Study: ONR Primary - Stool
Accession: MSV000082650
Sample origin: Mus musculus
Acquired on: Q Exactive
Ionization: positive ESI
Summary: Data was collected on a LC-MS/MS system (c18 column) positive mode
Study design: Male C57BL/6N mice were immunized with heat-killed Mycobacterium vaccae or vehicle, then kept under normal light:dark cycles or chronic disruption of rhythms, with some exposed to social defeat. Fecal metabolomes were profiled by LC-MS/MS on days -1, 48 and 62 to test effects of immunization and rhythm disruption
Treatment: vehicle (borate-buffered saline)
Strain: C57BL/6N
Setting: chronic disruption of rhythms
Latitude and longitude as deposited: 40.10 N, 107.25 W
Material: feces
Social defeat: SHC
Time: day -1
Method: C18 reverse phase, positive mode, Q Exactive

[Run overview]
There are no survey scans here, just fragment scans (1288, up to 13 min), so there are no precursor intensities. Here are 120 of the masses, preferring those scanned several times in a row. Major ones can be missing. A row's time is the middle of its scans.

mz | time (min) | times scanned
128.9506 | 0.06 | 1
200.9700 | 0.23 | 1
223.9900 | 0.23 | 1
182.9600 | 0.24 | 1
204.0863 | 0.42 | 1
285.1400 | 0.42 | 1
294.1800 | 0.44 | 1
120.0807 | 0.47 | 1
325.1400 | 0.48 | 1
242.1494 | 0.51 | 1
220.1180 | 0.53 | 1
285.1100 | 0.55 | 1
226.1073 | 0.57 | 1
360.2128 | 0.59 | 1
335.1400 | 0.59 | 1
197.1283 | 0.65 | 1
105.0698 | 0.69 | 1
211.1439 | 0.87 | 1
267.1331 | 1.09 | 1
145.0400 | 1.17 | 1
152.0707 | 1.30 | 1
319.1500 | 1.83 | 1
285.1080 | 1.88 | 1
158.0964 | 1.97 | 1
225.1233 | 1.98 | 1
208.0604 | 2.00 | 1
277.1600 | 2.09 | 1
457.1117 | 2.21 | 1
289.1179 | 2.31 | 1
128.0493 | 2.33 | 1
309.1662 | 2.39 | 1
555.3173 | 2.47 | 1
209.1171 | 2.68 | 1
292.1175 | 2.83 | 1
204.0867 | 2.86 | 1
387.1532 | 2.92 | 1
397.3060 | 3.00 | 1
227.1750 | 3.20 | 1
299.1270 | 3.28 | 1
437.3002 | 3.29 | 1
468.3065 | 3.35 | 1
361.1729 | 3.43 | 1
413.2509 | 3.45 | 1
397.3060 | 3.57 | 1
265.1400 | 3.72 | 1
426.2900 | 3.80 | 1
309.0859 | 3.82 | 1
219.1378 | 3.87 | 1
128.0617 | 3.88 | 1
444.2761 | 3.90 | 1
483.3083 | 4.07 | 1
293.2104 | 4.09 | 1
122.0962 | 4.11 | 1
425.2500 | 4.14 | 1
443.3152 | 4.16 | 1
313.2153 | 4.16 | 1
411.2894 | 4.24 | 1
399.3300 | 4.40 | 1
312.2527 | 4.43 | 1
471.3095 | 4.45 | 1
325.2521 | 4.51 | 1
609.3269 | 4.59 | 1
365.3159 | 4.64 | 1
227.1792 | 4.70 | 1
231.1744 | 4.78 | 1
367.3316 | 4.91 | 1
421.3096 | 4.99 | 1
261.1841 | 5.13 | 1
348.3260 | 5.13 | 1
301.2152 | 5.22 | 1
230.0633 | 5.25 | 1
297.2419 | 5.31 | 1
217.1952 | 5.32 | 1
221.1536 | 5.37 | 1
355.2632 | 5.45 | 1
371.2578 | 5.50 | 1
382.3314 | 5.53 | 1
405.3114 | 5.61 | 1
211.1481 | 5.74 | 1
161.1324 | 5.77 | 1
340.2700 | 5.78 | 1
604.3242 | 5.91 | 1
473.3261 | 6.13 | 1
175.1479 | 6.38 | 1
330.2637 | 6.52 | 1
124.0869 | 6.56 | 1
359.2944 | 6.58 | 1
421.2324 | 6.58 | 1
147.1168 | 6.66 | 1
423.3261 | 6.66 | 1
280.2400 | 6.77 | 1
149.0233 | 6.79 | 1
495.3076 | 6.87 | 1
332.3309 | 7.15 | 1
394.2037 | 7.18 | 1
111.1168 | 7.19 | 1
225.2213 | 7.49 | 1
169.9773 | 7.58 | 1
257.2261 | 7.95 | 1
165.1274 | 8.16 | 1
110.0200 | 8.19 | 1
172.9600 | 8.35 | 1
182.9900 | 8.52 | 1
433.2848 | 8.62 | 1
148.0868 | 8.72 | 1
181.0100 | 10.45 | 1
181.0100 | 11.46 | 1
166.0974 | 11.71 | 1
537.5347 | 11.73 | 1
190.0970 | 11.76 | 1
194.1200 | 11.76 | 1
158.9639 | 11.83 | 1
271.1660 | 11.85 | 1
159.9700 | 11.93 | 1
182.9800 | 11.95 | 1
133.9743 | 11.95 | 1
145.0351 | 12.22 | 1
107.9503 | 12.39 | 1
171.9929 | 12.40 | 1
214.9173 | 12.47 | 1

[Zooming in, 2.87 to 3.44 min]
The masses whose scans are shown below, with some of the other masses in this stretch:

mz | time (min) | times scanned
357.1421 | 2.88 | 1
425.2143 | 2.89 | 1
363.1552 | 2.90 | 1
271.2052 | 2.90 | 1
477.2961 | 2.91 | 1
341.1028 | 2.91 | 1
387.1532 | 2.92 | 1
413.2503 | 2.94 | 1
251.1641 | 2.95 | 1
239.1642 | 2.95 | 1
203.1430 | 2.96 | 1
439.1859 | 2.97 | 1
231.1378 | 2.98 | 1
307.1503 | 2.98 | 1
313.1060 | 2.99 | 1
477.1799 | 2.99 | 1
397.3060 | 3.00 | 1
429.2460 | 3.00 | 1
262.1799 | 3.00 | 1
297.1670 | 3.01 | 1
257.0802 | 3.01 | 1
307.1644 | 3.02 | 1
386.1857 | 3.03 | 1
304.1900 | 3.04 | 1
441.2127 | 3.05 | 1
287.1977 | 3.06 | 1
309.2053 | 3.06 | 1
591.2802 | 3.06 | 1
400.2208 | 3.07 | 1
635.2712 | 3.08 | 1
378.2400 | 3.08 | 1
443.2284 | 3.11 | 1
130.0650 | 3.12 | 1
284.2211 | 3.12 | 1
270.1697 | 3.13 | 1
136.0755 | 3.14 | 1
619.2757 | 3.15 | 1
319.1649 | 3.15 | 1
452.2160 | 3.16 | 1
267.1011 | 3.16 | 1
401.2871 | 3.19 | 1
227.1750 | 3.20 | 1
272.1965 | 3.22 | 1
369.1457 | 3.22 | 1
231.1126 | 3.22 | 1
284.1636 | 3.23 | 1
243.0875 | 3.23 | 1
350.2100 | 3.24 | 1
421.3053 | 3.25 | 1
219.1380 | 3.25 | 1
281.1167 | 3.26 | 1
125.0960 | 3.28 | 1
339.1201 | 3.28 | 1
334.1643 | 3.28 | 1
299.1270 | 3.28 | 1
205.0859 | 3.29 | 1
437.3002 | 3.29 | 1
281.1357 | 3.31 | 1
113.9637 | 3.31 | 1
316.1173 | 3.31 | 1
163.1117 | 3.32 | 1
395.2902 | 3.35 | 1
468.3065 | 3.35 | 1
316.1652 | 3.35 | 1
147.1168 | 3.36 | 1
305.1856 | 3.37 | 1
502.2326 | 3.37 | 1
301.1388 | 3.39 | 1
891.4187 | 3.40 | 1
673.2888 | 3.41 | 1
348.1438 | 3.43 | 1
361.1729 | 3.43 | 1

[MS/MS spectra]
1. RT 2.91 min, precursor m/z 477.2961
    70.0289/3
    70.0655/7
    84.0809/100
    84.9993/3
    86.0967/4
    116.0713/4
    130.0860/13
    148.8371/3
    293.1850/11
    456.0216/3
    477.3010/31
The ion is C26H41N2O6+.
Assigned peaks: m/z 477.3010 C26H41N2O6+ (precursor) | m/z 293.1850 C16H25N2O3+ | m/z 130.0860 C6H12NO2+ | m/z 86.0967 C5H12N+ | m/z 84.0809 C5H10N+ | m/z 70.0655 C4H8N+
Chance of each structure: CCCCCC(O)C=CC1=C(CC=CCCCC(=O)O)C(C)(O)N(CCCCC(N)C(=O)O)C1=O as [M+H-H2O]+ (8%) | CCCCCC(=O)C=CC1=C(CC=CCCCC(=O)O)C(C)N(CCCCC(N)C(=O)O)C1=O as [M+H]+ (in silico) (4%) | other (88%)

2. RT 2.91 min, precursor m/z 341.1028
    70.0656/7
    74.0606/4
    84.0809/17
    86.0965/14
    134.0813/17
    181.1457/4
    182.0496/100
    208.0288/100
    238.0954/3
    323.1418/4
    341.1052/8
Fragments with one fitting formula: 134.0813 C5H12NO3+, 86.0965 C5H12N+, 84.0809 C5H10N+, 70.0656 C4H8N+. Commonly read as 84.0809 (lysine or pipecolate immonium), though other structures fit. Formula: undetermined. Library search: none.

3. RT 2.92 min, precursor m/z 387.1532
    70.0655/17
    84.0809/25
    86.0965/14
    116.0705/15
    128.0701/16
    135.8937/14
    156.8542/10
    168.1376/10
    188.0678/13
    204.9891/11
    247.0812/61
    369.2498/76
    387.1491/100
Fragments with one fitting formula: 116.0705 C5H10NO2+, 86.0965 C5H12N+, 84.0809 C5H10N+, 70.0655 C4H8N+. Commonly read as 86.0965 (leucine or isoleucine immonium), 84.0809 (lysine or pipecolate immonium), 70.0655 (proline immonium), though other structures fit. Formula: undetermined. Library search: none.

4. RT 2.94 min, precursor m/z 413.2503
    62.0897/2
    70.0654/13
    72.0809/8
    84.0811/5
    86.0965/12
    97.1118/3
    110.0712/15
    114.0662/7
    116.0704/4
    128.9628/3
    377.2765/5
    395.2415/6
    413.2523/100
Tentative formulas, best first: C18H33N6O5+ 0.85. Top candidate: [M+H]+ of C18H32N6O5. Assuming C18H33N6O5+: assigned product ions: 395.2415 C18H31N6O4+, 116.0704 C5H10NO2+, 114.0662 C4H8N3O+, 110.0712 C5H8N3+, 86.0965 C5H12N+, 84.0811 C5H10N+, 72.0809 C4H10N+, 70.0654 C4H8N+. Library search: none.

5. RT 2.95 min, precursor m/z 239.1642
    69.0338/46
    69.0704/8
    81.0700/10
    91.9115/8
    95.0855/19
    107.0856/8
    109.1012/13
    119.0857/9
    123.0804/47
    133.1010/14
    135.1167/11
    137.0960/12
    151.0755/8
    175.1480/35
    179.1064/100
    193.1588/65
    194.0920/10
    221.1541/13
Likely formula C14H22O3 ([M+H]+, ion C14H23O3+).
Assigned peaks: m/z 221.1541 C14H21O2+ | m/z 193.1588 C13H21O+ | m/z 179.1064 C11H15O2+ | m/z 175.1480 C13H19+ | m/z 151.0755 C9H11O2+ | m/z 137.0960 C9H13O+ | m/z 135.1167 C10H15+ | m/z 133.1010 C10H13+ | m/z 123.0804 C8H11O+ | m/z 119.0857 C9H11+ | m/z 109.1012 C8H13+ | m/z 107.0856 C8H11+ | m/z 95.0855 C7H11+ | m/z 81.0700 C6H9+ | m/z 69.0704 C5H9+ | m/z 69.0338 C4H5O+

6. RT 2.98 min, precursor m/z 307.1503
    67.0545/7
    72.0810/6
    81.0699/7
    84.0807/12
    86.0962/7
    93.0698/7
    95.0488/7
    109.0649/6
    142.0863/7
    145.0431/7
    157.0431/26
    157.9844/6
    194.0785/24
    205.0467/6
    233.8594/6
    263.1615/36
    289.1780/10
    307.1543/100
Mass differences fit CO2 to 263.1615. Fragments with one fitting formula: 142.0863 C7H12NO2+, 109.0649 C7H9O+, 95.0488 C6H7O+, 93.0698 C7H9+, 86.0962 C5H12N+, 84.0807 C5H10N+, 81.0699 C6H9+, 72.0810 C4H10N+, 67.0545 C5H7+. Commonly read as 86.0962 (leucine or isoleucine immonium), 84.0807 (lysine or pipecolate immonium), though other structures fit. Formula: undetermined. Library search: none.

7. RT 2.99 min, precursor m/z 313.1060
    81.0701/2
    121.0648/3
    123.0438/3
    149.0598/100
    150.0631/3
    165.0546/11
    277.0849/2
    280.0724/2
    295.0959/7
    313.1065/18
Likely formula C18H16O5 ([M+H]+, ion C18H17O5+).
Assigned peaks: m/z 313.1065 C18H17O5+ (precursor) | m/z 295.0959 C18H15O4+ | m/z 165.0546 C9H9O3+ | m/z 149.0598 C9H9O2+

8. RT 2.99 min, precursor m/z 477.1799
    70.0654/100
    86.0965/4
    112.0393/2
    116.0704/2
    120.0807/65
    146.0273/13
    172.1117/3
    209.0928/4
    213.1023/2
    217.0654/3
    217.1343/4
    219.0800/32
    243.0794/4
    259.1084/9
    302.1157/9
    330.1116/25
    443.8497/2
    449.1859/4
Fragments with one fitting formula: 120.0807 C8H10N+, 70.0654 C4H8N+. Commonly read as 120.0807 (phenylalanine immonium), 70.0654 (proline immonium), though other structures fit. Tentative formulas, best first: C22H29N4O6S+ 0.14. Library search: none.

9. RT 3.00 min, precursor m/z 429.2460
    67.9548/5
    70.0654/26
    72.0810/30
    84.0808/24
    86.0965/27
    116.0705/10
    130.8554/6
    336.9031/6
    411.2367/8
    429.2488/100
Mass differences fit H2O to 411.2367. Fragments with one fitting formula: 116.0705 C5H10NO2+, 86.0965 C5H12N+, 84.0808 C5H10N+, 72.0810 C4H10N+, 70.0654 C4H8N+. Commonly read as 86.0965 (leucine or isoleucine immonium), 84.0808 (lysine or pipecolate immonium), 70.0654 (proline immonium), though other structures fit. Formula: undetermined. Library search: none.

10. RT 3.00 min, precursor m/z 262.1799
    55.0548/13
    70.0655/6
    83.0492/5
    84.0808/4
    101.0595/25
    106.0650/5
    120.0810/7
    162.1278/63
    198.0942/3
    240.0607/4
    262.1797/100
The ion is C16H24NO2+.
Assigned peaks: m/z 262.1797 C16H24NO2+ (precursor) | m/z 162.1278 C11H16N+ | m/z 120.0810 C8H10N+ | m/z 106.0650 C7H8N+ | m/z 101.0595 C5H9O2+ | m/z 84.0808 C5H10N+ | m/z 83.0492 C5H7O+ | m/z 70.0655 C4H8N+ | m/z 55.0548 C4H7+

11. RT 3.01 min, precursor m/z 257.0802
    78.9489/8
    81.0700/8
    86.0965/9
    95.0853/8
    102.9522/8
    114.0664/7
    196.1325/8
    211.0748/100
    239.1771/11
Tentative composition C15H13O4+.
Assigned peaks: m/z 211.0748 C14H11O2+

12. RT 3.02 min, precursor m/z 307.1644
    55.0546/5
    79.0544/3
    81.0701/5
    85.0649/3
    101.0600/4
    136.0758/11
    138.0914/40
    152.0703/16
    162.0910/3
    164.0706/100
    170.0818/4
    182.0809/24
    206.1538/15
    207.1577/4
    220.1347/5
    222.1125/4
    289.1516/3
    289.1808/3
The ion is C16H23N2O4+.
Assigned peaks: m/z 206.1538 C13H20NO+ | m/z 182.0809 C9H12NO3+ | m/z 164.0706 C9H10NO2+ | m/z 152.0703 C8H10NO2+ | m/z 138.0914 C8H12NO+ | m/z 136.0758 C8H10NO+ | m/z 81.0701 C6H9+ | m/z 55.0546 C4H7+

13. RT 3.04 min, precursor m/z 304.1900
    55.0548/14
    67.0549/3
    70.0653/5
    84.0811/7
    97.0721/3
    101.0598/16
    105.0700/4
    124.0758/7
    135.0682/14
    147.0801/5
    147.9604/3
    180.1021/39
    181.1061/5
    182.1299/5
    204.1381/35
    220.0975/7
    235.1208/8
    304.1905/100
Tentative composition C18H26NO3+.
Assigned peaks: m/z 304.1905 C18H26NO3+ (precursor) | m/z 235.1208 C13H17NO3+• | m/z 220.0975 C12H14NO3+ | m/z 204.1381 C13H18NO+ | m/z 180.1021 C10H14NO2+ | m/z 147.0801 C10H11O+ | m/z 135.0682 C8H9NO+• | m/z 124.0758 C7H10NO+ | m/z 105.0700 C8H9+ | m/z 101.0598 C5H9O2+ | m/z 84.0811 C5H10N+ | m/z 70.0653 C4H8N+ | m/z 67.0549 C5H7+ | m/z 55.0548 C4H7+

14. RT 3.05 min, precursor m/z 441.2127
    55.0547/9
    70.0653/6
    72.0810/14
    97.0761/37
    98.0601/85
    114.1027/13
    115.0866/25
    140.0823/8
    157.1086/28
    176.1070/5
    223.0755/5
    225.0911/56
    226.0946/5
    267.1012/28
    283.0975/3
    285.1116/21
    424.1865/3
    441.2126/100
Likely formula C23H28N4O5 ([M+H]+, ion C23H29N4O5+).
Assigned peaks: m/z 441.2126 C23H29N4O5+ (precursor) | m/z 285.1116 C17H17O4+ | m/z 267.1012 C17H15O3+ | m/z 225.0911 C15H13O2+ | m/z 223.0755 C15H11O2+ | m/z 176.1070 C11H14NO+ | m/z 157.1086 C6H13N4O+ | m/z 140.0823 C6H10N3O+ | m/z 115.0866 C5H11N2O+ | m/z 114.1027 C5H12N3+ | m/z 98.0601 C5H8NO+ | m/z 97.0761 C5H9N2+ | m/z 72.0810 C4H10N+ | m/z 70.0653 C4H8N+ | m/z 55.0547 C4H7+
Chance of each structure for C23H28N4O5 [M+H]+: N=C(N)NCCCCNC(=O)C1c2cc(CCC(=O)O)ccc2OC1c1ccc(O)cc1 (in silico) (13%) | N=C(N)NCCCCNC(=O)C1C(c2ccc(O)cc2)C(C(=O)O)C1c1ccc(O)cc1 (in silico) (3%) | other (84%)

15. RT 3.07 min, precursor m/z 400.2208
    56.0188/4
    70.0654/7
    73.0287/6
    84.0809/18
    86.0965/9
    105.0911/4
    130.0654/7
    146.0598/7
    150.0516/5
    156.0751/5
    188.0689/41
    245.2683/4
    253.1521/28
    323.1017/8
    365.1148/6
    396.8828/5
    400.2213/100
Tentatively Val-Ile-Phe, CCC(C)C(NC(=O)C(N)C(C)C)C(=O)NC(Cc1ccccc1)C(=O)O or a related isomer (C20H31N3O4, [M+Na]+). This ion alone may not settle the call.
Assigned peaks: m/z 400.2213 C20H31N3NaO4+ (precursor) | m/z 253.1521 C11H22N2NaO3+ | m/z 188.0689 C9H11NNaO2+ | m/z 156.0751 C4H11N3NaO2+ | m/z 150.0516 C3H8N3O4+ | m/z 146.0598 C9H8NO+ | m/z 130.0654 C9H8N+ | m/z 105.0911 C5H13O2+ | m/z 86.0965 C5H12N+ | m/z 84.0809 C5H10N+ | m/z 73.0287 C3H5O2+ | m/z 70.0654 C4H8N+

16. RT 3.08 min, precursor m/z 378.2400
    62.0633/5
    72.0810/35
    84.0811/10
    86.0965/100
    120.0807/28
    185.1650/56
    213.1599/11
Appears at about the same time as scan 15, and the two masses fit one molecule, C20H31N3O4, as [M+Na]+ there and [M+H]+ here. That would make the ion C20H32N3O4+.
Assigned peaks: m/z 213.1599 C11H21N2O2+ | m/z 185.1650 C10H21N2O+ | m/z 120.0807 C8H10N+ | m/z 86.0965 C5H12N+ | m/z 84.0811 C5H10N+ | m/z 72.0810 C4H10N+
Chance of each structure for C20H31N3O4 [M+H]+: Ile-Val-Phe, CCC(C)C(N)C(=O)NC(C(=O)NC(Cc1ccccc1)C(=O)O)C(C)C (44%) | Leu-Val-Phe, CC(C)CC(N)C(=O)NC(C(=O)NC(Cc1ccccc1)C(=O)O)C(C)C (4%) | Val-Ile-Phe, CCC(C)C(NC(=O)C(N)C(C)C)C(=O)NC(Cc1ccccc1)C(=O)O (3%) | other (49%)

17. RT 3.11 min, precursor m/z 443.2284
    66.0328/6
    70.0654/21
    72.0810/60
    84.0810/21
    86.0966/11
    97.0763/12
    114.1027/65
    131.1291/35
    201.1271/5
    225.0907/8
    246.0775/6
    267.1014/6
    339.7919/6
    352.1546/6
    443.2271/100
Likely formula C23H30N4O5 ([M+H]+, ion C23H31N4O5+).
Assigned peaks: m/z 443.2271 C23H31N4O5+ (precursor) | m/z 352.1546 C21H22NO4+ | m/z 267.1014 C17H15O3+ | m/z 225.0907 C15H13O2+ | m/z 201.1271 C14H17O+ | m/z 131.1291 C5H15N4+ | m/z 114.1027 C5H12N3+ | m/z 97.0763 C5H9N2+ | m/z 86.0966 C5H12N+ | m/z 84.0810 C5H10N+ | m/z 72.0810 C4H10N+ | m/z 70.0654 C4H8N+

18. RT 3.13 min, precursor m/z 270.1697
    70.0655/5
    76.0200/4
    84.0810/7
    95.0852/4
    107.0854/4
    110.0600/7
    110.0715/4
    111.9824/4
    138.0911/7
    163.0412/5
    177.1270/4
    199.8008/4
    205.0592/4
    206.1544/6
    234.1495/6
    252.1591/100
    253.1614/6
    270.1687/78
The ion is C14H24NO4+.
Assigned peaks: m/z 270.1687 C14H24NO4+ (precursor) | m/z 252.1591 C14H22NO3+ | m/z 234.1495 C14H20NO2+ | m/z 206.1544 C13H20NO+ | m/z 138.0911 C8H12NO+ | m/z 110.0600 C6H8NO+ | m/z 95.0852 C7H11+ | m/z 84.0810 C5H10N+ | m/z 70.0655 C4H8N+
Chance of each structure for C14H23NO4 [M+H]+: O=C(O)CCCCCCCC(=O)C=CC=NCCO (13%) | CCCCCCCC(O)=C1C(=O)C(CCO)N=C1O (in silico) (3%) | other (84%)

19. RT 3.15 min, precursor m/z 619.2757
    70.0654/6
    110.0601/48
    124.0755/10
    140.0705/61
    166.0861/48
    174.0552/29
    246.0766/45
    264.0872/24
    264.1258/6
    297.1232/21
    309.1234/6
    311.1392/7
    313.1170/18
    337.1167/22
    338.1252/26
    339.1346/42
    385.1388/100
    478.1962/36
Likely formula C33H38N4O8 ([M+H]+, ion C33H39N4O8+).
Assigned peaks: m/z 478.1962 C26H28N3O6+ | m/z 385.1388 C20H21N2O6+ | m/z 339.1346 C19H19N2O4+ | m/z 338.1252 C19H18N2O4+• | m/z 337.1167 C16H19NO7+• | m/z 311.1392 C18H19N2O3+ | m/z 309.1234 C18H17N2O3+ | m/z 297.1232 C17H17N2O3+ | m/z 264.0872 C13H14NO5+ | m/z 246.0766 C13H12NO4+ | m/z 174.0552 C10H8NO2+ | m/z 166.0861 C9H12NO2+ | m/z 140.0705 C7H10NO2+ | m/z 124.0755 C7H10NO+ | m/z 110.0601 C6H8NO+ | m/z 70.0654 C4H8N+

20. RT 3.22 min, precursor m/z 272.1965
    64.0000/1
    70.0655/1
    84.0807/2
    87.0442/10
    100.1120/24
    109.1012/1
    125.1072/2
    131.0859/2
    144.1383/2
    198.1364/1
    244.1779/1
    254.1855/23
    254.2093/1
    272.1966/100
Tentative composition C13H26N3O3+.
Assigned peaks: m/z 272.1966 C13H26N3O3+ (precursor) | m/z 254.1855 C13H24N3O2+ | m/z 144.1383 C8H18NO+ | m/z 131.0859 C10H11+ | m/z 125.1072 C7H13N2+ | m/z 109.1012 C8H13+ | m/z 100.1120 C6H14N+ | m/z 87.0442 C4H7O2+ | m/z 84.0807 C5H10N+ | m/z 70.0655 C4H8N+

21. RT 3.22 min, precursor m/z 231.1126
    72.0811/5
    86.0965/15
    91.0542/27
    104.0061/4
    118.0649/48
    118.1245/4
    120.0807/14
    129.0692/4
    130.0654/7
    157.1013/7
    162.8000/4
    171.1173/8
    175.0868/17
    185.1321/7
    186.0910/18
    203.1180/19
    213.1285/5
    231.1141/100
The ion is C13H15N2O2+.
Assigned peaks: m/z 231.1141 C13H15N2O2+ (precursor) | m/z 203.1180 C12H15N2O+ | m/z 186.0910 C12H12NO+ | m/z 175.0868 C10H11N2O+ | m/z 157.1013 C12H13+ | m/z 130.0654 C9H8N+ | m/z 129.0692 C10H9+ | m/z 120.0807 C8H10N+ | m/z 118.0649 C8H8N+ | m/z 91.0542 C7H7+ | m/z 72.0811 C4H10N+
Chance of each structure: O=C1NC2CCC(=O)N2C1Cc1ccccc1 as [M+H]+ (6%) | 3-benzyl-6-(2-hydroxyethyl)piperazine-2,5-dione, O=C1NC(Cc2ccccc2)C(=O)NC1CCO as [M+H-H2O]+ (4%) | other (90%)

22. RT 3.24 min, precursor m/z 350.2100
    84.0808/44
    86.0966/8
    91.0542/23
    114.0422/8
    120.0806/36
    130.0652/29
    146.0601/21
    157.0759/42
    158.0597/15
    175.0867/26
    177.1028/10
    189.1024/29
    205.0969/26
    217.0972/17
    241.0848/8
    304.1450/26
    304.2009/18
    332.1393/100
Fragments with one fitting formula: 157.0759 C10H9N2+, 130.0652 C9H8N+, 120.0806 C8H10N+, 91.0542 C7H7+, 86.0966 C5H12N+, 84.0808 C5H10N+. Commonly read as 130.0652 (indole methylene), 120.0806 (phenylalanine immonium), 91.0542 (benzyl or tropylium), though other structures fit. Formula: undetermined. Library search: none.

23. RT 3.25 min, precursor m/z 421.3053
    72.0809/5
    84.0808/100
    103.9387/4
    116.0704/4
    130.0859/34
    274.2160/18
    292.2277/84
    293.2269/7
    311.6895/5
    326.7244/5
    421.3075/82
Tentative composition C24H41N2O4+.
Assigned peaks: m/z 421.3075 C24H41N2O4+ (precursor) | m/z 293.2269 C22H29+ | m/z 292.2277 C18H30NO2+ | m/z 274.2160 C18H28NO+ | m/z 130.0859 C6H12NO2+ | m/z 116.0704 C5H10NO2+ | m/z 84.0808 C5H10N+ | m/z 72.0809 C4H10N+

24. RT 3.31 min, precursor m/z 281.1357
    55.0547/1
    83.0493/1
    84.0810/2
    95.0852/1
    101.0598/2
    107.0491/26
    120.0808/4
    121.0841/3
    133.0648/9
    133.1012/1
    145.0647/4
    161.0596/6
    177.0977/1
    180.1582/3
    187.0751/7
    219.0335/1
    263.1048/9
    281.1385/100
Fragments with one fitting formula: 120.0808 C8H10N+, 101.0598 C5H9O2+, 84.0810 C5H10N+, 83.0493 C5H7O+. Commonly read as 120.0808 (phenylalanine immonium), though other structures fit. Formula: undetermined. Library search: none.

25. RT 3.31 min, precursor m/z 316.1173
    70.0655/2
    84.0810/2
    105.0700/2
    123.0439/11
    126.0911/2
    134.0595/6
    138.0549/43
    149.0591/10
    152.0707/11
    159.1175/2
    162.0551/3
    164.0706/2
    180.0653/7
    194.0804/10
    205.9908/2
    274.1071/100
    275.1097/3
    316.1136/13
Likely formula C17H17NO5 ([M+H]+, ion C17H18NO5+).
Assigned peaks: m/z 274.1071 C15H16NO4+ | m/z 194.0804 C10H12NO3+ | m/z 180.0653 C9H10NO3+ | m/z 152.0707 C8H10NO2+ | m/z 149.0591 C9H9O2+ | m/z 138.0549 C7H8NO2+ | m/z 134.0595 C8H8NO+ | m/z 123.0439 C7H7O2+

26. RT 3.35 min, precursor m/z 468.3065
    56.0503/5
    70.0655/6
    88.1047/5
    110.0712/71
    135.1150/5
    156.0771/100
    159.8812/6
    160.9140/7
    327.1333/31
Tentative composition C24H42N3O6+. A better scan would help confirm this.
Assigned peaks: m/z 156.0771 C6H10N3O2+ | m/z 110.0712 C5H8N3+ | m/z 70.0655 C4H8N+ | m/z 56.0503 C3H6N+

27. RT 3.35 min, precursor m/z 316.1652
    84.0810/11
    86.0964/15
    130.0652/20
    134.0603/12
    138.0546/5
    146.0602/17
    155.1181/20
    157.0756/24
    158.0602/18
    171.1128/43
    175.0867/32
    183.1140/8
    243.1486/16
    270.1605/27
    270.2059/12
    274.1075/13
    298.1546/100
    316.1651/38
C17H21N3O3, [M+H]+: CC(C)CC1NC(=O)C2CC3(O)c4ccccc4NC3N2C1=O or an isomer (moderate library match).
Assigned peaks: m/z 316.1651 C17H22N3O3+ (precursor) | m/z 298.1546 C17H20N3O2+ | m/z 270.1605 C16H20N3O+ | m/z 243.1486 C15H19N2O+ | m/z 175.0867 C10H11N2O+ | m/z 171.1128 C8H15N2O2+ | m/z 158.0602 C10H8NO+ | m/z 157.0756 C10H9N2+ | m/z 155.1181 C8H15N2O+ | m/z 146.0602 C9H8NO+ | m/z 134.0603 C8H8NO+ | m/z 130.0652 C9H8N+ | m/z 86.0964 C5H12N+ | m/z 84.0810 C5H10N+

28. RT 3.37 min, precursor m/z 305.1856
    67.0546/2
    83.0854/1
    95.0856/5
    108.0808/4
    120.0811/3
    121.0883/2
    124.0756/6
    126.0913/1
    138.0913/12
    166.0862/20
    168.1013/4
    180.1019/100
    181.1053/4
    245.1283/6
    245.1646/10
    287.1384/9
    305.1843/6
The ion is C17H25N2O3+.
Assigned peaks: m/z 305.1843 C17H25N2O3+ (precursor) | m/z 245.1646 C15H21N2O+ | m/z 245.1283 C14H17N2O2+ | m/z 180.1019 C10H14NO2+ | m/z 166.0862 C9H12NO2+ | m/z 138.0913 C8H12NO+ | m/z 124.0756 C7H10NO+ | m/z 95.0856 C7H11+

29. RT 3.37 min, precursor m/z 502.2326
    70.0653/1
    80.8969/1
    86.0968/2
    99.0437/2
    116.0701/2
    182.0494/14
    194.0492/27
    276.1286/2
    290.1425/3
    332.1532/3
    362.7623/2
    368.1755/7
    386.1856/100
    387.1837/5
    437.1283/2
Tentative formulas, best first: C20H42NO9P2+ 0.32. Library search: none.

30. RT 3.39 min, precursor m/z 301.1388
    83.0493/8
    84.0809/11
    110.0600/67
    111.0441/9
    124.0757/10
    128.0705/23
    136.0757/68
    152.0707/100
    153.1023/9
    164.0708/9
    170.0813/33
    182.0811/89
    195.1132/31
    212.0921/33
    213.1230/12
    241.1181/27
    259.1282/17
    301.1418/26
The ion is C13H21N2O6+.
Assigned peaks: m/z 301.1418 C13H21N2O6+ (precursor) | m/z 259.1282 C11H19N2O5+ | m/z 241.1181 C11H17N2O4+ | m/z 213.1230 C10H17N2O3+ | m/z 212.0921 C10H14NO4+ | m/z 195.1132 C10H15N2O2+ | m/z 182.0811 C9H12NO3+ | m/z 170.0813 C8H12NO3+ | m/z 164.0708 C9H10NO2+ | m/z 153.1023 C8H13N2O+ | m/z 152.0707 C8H10NO2+ | m/z 136.0757 C8H10NO+ | m/z 128.0705 C6H10NO2+ | m/z 124.0757 C7H10NO+ | m/z 111.0441 C6H7O2+ | m/z 110.0600 C6H8NO+ | m/z 84.0809 C5H10N+ | m/z 83.0493 C5H7O+

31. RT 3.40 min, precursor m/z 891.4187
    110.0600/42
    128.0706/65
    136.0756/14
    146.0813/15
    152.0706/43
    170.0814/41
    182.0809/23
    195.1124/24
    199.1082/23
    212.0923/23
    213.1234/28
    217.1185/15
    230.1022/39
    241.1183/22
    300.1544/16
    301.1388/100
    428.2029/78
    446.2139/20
Fragments with one fitting formula: 170.0814 C8H12NO3+, 152.0706 C8H10NO2+, 146.0813 C6H12NO3+, 136.0756 C8H10NO+, 128.0706 C6H10NO2+, 110.0600 C6H8NO+. Formula: undetermined. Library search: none.

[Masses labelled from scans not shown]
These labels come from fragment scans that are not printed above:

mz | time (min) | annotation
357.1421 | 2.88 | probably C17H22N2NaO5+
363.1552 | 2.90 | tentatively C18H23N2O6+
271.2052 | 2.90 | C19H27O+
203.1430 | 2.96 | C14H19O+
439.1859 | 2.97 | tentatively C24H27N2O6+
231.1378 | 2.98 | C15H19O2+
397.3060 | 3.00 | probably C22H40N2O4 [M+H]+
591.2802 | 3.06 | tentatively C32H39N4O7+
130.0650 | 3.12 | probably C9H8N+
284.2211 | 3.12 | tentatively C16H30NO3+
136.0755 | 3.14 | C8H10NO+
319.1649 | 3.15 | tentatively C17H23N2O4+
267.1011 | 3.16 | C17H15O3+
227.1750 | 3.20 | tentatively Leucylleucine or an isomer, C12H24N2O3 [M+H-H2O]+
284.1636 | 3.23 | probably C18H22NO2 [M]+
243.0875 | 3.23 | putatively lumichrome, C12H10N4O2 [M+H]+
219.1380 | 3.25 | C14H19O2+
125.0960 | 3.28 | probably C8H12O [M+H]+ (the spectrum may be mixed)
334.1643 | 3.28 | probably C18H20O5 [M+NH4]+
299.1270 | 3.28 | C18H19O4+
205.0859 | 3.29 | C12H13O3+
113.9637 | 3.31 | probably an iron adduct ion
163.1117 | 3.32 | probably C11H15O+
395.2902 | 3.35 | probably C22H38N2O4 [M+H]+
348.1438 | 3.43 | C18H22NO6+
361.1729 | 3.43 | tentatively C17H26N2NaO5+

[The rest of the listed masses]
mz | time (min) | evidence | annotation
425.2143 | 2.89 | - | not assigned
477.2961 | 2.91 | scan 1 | C26H41N2O6+
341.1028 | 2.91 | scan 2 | not assigned
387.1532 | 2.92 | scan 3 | not assigned
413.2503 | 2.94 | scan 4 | not assigned
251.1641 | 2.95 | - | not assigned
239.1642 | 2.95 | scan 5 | probably C14H22O3 [M+H]+
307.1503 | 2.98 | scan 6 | not assigned
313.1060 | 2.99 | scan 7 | probably C18H16O5 [M+H]+
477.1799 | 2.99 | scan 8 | not assigned
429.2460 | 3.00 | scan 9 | not assigned
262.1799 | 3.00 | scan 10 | C16H24NO2+
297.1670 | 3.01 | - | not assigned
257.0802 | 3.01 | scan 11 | tentatively C15H13O4+
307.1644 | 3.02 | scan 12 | C16H23N2O4+
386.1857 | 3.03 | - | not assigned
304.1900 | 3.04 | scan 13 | tentatively C18H26NO3+
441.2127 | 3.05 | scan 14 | probably C23H28N4O5 [M+H]+
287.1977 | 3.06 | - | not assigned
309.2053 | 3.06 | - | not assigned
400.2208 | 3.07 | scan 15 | tentatively Val-Ile-Phe or an isomer, C20H31N3O4 [M+Na]+
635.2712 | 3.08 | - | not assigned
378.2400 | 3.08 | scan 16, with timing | probably [M+H]+ of the molecule that gives 400.2208 (tentatively Val-Ile-Phe or an isomer)
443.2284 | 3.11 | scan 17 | probably C23H30N4O5 [M+H]+
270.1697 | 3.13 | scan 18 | C14H24NO4+
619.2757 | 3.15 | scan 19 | probably C33H38N4O8 [M+H]+
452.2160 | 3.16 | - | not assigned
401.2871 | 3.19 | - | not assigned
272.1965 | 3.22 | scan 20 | tentatively C13H26N3O3+
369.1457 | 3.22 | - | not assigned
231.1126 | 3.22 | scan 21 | C13H15N2O2+
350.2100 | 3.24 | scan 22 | not assigned
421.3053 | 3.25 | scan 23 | tentatively C24H41N2O4+
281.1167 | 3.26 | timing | probably [M+H-2H2O]+ of the molecule that gives 334.1643 (C18H20O5)
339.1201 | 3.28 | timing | probably [M+Na]+ of the molecule that gives 334.1643 (C18H20O5)
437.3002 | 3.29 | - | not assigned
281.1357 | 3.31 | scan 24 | not assigned
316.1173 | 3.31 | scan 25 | probably C17H17NO5 [M+H]+
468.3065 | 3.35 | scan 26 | tentatively C24H42N3O6+
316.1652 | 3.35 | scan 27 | tentatively CC(C)CC1NC(=O)C2CC3(O)c4ccccc4NC3N2C1=O or an isomer, C17H21N3O3 [M+H]+
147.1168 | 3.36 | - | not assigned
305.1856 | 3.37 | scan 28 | C17H25N2O3+
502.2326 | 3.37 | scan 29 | not assigned
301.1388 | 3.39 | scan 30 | C13H21N2O6+
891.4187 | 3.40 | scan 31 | not assigned
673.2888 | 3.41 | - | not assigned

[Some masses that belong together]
- At 3.07 min, 2 masses probably come from one molecule, tentatively Val-Ile-Phe or an isomer (C20H31N3O4): 400.2208 [M+Na]+ and 378.2400 [M+H]+.
- At 3.28 min, 3 masses probably come from one molecule, C18H20O5: 334.1643 [M+NH4]+, 339.1201 [M+Na]+ and 281.1167 [M+H-2H2O]+.